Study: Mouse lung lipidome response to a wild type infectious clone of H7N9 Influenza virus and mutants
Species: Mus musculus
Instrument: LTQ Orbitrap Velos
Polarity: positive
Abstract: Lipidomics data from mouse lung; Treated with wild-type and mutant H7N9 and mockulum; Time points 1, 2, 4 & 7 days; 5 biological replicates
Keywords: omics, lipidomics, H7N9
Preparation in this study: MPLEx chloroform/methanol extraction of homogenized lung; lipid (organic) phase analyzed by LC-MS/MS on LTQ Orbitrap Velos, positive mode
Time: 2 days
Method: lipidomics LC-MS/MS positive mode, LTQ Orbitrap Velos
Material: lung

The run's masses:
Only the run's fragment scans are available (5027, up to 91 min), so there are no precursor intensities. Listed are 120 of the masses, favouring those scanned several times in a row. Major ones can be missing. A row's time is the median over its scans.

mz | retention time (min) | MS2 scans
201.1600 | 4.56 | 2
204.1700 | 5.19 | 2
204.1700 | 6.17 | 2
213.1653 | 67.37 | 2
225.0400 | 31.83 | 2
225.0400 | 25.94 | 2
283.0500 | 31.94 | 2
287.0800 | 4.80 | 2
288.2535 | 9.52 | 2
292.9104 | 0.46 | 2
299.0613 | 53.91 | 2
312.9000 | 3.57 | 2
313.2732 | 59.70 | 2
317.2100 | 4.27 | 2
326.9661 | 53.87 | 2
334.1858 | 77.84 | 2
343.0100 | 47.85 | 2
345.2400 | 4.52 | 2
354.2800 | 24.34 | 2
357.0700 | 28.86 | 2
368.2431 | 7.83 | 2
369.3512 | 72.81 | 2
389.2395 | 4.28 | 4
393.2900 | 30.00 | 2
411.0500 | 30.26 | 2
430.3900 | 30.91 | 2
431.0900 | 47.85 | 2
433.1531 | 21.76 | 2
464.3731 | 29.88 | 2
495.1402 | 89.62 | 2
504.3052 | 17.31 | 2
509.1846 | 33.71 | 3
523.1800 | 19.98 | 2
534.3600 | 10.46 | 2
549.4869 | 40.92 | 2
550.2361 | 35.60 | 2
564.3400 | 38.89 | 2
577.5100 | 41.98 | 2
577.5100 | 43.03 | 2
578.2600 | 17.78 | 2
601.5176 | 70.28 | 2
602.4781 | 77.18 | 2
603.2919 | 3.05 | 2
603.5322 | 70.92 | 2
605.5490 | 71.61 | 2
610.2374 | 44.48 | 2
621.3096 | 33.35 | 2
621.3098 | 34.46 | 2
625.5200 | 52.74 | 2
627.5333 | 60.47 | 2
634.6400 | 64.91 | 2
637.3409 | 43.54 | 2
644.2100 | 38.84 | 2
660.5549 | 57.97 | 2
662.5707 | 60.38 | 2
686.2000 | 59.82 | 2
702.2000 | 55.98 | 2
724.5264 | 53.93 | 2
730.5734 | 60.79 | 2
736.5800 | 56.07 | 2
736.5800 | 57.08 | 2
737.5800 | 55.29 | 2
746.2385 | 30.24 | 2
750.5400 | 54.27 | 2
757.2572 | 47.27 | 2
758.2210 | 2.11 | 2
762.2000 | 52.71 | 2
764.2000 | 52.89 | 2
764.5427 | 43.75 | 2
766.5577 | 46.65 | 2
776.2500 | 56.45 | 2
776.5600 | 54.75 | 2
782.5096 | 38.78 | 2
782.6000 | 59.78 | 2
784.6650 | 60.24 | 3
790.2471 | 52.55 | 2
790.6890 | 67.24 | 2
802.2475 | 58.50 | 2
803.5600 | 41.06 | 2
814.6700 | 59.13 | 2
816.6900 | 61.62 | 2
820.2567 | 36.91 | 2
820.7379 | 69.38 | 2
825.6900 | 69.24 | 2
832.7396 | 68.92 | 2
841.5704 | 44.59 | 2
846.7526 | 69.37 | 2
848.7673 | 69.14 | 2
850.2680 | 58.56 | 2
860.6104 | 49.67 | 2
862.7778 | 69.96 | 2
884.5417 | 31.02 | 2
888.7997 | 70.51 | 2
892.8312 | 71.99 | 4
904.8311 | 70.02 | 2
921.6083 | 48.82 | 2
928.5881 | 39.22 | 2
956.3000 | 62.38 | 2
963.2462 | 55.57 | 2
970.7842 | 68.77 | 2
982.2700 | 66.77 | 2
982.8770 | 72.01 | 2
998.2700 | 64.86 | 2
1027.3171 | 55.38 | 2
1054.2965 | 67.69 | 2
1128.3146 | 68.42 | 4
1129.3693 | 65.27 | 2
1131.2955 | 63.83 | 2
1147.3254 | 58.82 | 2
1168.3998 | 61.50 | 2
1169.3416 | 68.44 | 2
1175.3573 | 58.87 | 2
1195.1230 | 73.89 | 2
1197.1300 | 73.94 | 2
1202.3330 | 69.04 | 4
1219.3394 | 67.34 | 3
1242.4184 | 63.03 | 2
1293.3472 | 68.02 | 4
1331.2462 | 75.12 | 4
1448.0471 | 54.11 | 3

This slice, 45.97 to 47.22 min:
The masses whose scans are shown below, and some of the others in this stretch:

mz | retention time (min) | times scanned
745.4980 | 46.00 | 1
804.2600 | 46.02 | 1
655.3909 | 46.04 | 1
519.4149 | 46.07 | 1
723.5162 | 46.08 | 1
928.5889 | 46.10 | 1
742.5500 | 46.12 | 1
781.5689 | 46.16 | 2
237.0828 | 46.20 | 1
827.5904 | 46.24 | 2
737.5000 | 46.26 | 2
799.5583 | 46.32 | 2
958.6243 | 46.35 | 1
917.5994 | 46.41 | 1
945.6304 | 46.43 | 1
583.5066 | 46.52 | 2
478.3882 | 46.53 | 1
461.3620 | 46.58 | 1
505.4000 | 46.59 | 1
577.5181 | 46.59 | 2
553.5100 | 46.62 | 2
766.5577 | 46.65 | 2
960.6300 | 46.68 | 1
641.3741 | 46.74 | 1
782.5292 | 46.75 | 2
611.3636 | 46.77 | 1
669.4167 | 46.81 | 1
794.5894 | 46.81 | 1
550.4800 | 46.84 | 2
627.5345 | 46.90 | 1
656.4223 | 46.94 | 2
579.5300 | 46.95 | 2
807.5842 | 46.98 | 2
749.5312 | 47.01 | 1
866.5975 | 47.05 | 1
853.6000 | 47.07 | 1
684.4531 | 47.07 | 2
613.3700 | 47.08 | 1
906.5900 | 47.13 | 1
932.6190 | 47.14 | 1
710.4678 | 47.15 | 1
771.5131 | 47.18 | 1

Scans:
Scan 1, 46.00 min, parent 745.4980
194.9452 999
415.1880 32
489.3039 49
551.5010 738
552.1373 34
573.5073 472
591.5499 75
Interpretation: Ion formula probably C38H75NaO10P+.
Peak formulas, by exact mass: 573.5073: C34H69O6+ (loss of C4H6NaO4P)

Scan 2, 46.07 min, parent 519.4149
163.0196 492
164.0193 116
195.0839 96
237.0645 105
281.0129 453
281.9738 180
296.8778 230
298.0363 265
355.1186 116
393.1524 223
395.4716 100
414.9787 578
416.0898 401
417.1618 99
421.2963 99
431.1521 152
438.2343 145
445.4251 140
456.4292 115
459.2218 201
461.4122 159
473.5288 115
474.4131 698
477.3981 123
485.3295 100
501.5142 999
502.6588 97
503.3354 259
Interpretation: Ion formula probably C31H55N2O4+. Another ion of the same compound would help confirm this. Much of the strong signal is not assigned to this ion.

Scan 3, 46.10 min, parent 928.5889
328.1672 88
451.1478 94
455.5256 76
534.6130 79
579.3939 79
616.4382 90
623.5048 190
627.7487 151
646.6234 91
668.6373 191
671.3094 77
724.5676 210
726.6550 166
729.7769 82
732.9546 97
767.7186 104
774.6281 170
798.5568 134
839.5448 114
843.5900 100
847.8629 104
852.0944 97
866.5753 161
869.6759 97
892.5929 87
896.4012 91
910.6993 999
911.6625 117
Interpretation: Ion formula probably C49H87NO13P+.

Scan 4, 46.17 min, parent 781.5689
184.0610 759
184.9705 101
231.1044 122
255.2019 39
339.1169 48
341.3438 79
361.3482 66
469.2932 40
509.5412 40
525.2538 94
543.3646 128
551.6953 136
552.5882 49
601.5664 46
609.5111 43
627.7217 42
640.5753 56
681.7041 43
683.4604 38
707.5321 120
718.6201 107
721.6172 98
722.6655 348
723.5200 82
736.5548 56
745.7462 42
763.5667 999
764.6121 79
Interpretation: Ion formula probably C40H82N2O10P+. A better scan would help confirm this.

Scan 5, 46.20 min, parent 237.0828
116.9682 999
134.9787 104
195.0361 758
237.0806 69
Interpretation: Likely inorganic or metal-containing ion. Estimated probability 0.93.

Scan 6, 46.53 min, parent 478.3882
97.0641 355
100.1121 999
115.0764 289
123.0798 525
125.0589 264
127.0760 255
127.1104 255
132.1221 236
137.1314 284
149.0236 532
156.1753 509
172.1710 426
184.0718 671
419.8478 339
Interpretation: By mass alone: 156.1753 C10H22N+, 127.0760 C7H11O2+, 100.1121 C6H14N+. Formula: undetermined. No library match.

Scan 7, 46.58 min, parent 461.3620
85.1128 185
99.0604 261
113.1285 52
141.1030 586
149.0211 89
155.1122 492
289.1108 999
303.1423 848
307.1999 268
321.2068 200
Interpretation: Ion formula probably C29H49O4+. Another ion of the same compound would help confirm this. Much of the strong signal is not assigned to this ion.

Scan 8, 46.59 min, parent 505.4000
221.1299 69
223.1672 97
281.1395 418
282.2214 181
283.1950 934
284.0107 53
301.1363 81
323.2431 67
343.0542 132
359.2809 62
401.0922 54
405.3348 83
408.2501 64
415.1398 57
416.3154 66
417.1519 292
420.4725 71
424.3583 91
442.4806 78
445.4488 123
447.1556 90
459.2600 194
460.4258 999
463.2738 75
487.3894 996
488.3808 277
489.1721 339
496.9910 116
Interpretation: Ion formula probably C30H53N2O4+. Much of the strong signal is not assigned to this ion.

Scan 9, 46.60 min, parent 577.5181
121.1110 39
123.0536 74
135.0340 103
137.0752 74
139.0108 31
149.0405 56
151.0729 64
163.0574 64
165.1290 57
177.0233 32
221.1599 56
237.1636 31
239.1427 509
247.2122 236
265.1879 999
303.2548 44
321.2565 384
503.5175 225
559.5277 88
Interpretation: Composition C37H69O4+; not identified further. A better scan would help confirm this.

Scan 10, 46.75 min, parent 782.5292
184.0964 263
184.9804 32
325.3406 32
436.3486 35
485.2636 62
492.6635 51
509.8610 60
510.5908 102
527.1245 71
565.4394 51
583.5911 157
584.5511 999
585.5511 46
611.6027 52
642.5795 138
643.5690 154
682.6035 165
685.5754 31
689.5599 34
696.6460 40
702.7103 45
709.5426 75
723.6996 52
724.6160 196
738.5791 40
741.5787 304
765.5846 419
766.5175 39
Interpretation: Ion formula probably C43H77NO9P+. A better scan would help confirm this.

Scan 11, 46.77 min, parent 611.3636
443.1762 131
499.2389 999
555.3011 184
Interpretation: Ion formula probably C40H52O3P+. Estimated probability 0.66. Likely class: Benzene and substituted derivatives.
Structure candidates for C40H51O3P [M+H]+, most likely first: 0.10 CC(C)(C)c1ccc(OP(Oc2ccc(-c3ccccc3)cc2)Oc2ccc(C(C)(C)C)cc2C(C)(C)C)c(C(C)(C)C)c1 (in silico); 0.90 none of these
Peak formulas, by exact mass: 443.1762: C28H28O3P+ (loss of C12H24); 499.2389: C32H36O3P+ (loss of C8H16); 555.3011: C36H44O3P+ (loss of C4H8)

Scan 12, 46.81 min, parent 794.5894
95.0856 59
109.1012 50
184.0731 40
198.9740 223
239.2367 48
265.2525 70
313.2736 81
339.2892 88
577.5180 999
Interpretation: Ion formula probably C42H85NO10P+.
Peak formulas, by exact mass: 95.0856: C7H11+; 109.1012: C8H13+; 184.0731: C5H15NO4P+; 239.2367: C16H31O+; 265.2525: C18H33O+; 313.2736: C19H37O3+; 339.2892: C21H39O3+; 577.5180: C37H69O4+

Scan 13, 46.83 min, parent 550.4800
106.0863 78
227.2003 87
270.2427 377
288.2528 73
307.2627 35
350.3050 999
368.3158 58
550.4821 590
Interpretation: Formula candidates: C34H64NO4+ 0.89. The first would be C34H63NO4 as [M+H]+. Assuming C34H64NO4+: fragment formulas: 368.3158 C22H42NO3+, 350.3050 C22H40NO2+, 288.2528 C16H34NO3+, 270.2427 C16H32NO2+, 227.2003 C14H27O2+, 106.0863 C4H12NO2+. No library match.

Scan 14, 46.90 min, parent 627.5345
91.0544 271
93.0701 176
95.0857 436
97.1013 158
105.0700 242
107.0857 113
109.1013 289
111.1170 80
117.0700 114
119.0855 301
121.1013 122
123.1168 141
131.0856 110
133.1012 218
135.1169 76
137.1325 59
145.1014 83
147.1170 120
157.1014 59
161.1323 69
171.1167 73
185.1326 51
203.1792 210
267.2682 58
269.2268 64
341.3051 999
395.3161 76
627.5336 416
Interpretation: Ion formula probably C41H71O4+.
Peak formulas, by exact mass: 91.0544: C7H7+; 93.0701: C7H9+; 95.0857: C7H11+; 97.1013: C7H13+; 105.0700: C8H9+; 107.0857: C8H11+; 109.1013: C8H13+; 111.1170: C8H15+; 117.0700: C9H9+; 119.0855: C9H11+; 121.1013: C9H13+; 123.1168: C9H15+; 131.0856: C10H11+; 133.1012: C10H13+; 135.1169: C10H15+; 137.1325: C10H17+; 145.1014: C11H13+; 147.1170: C11H15+; 157.1014: C12H13+; 161.1323: C12H17+; 171.1167: C13H15+; 185.1326: C14H17+; 203.1792: C15H23+; 267.2682: C18H35O+; 269.2268: C20H29+; 341.3051: C21H41O3+; 395.3161: C24H43O4+; 627.5336: C41H71O4+ (precursor)

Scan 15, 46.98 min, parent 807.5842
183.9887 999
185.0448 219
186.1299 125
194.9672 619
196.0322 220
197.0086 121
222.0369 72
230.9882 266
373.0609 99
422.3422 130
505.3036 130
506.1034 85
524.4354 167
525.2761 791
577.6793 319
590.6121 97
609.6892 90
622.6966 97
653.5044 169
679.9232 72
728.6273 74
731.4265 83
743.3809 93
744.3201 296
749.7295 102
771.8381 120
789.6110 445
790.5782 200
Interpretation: Ion formula probably C42H84N2O10P+. A better scan would help confirm this.

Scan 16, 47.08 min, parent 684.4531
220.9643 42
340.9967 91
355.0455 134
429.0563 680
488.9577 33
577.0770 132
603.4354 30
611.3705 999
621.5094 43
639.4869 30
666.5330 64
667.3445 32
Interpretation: Likely siloxane background ion. A better scan would help confirm this. Estimated probability 0.93.

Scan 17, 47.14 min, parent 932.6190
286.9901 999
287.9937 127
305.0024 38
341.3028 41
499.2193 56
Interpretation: A weak lead: PI 40:4, C49H87O13P, [M+NH4]+. A better scan would help confirm this. Estimated probability 0.68.

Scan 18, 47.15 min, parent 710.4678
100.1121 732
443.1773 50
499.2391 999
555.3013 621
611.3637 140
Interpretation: Formula candidates: C35H68NO13+ 0.55. Assuming C35H68NO13+: fragment formulas: 611.3637 C29H55O13+, 555.3013 C25H47O13+, 499.2391 C21H39O13+, 443.1773 C17H31O13+. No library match.

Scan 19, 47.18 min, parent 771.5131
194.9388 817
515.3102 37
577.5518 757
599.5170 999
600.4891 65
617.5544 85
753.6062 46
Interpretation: Ion formula probably C42H76O10P+. A better scan would help confirm this.

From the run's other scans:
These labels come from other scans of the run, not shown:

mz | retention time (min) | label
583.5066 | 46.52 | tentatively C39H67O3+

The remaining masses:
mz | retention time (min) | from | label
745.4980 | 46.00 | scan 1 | tentatively C38H75NaO10P+
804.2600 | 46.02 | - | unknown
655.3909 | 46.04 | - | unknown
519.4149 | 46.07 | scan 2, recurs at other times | tentatively C31H55N2O4+ (the spectrum may be mixed) (perhaps background, or a peak's tail)
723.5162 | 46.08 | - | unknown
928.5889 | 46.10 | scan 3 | tentatively C49H87NO13P+
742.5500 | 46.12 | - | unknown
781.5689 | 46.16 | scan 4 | tentatively C40H82N2O10P+
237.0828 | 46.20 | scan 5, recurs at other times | probably an inorganic or metal-containing ion (perhaps background, or a peak's tail)
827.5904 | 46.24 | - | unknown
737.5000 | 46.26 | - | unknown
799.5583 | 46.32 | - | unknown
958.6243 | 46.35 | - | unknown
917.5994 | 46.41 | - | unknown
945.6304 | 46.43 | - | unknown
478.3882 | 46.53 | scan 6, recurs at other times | unknown (perhaps background, or a peak's tail)
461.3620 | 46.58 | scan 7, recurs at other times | tentatively C29H49O4+ (the spectrum may be mixed) (perhaps background, or a peak's tail)
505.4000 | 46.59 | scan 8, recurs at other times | tentatively C30H53N2O4+ (the spectrum may be mixed) (perhaps background, or a peak's tail)
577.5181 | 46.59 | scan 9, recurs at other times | probably C37H69O4+ (perhaps background, or a peak's tail)
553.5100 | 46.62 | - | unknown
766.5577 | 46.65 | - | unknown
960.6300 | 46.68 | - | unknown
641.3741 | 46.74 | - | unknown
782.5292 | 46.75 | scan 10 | tentatively C43H77NO9P+
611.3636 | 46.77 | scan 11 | tentatively C40H52O3P+
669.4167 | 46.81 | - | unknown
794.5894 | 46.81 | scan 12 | tentatively C42H85NO10P+
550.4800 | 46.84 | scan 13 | unknown
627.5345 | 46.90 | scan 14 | tentatively C41H71O4+
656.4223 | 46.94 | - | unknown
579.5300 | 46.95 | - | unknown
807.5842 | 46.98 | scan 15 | tentatively C42H84N2O10P+
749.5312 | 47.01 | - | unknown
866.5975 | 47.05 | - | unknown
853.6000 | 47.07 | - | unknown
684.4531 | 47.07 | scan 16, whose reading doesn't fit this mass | unknown
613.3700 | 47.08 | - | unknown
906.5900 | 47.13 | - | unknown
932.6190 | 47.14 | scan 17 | tentatively PI 40:4, C49H87O13P [M+NH4]+
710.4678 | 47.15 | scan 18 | unknown
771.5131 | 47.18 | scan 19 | tentatively C42H76O10P+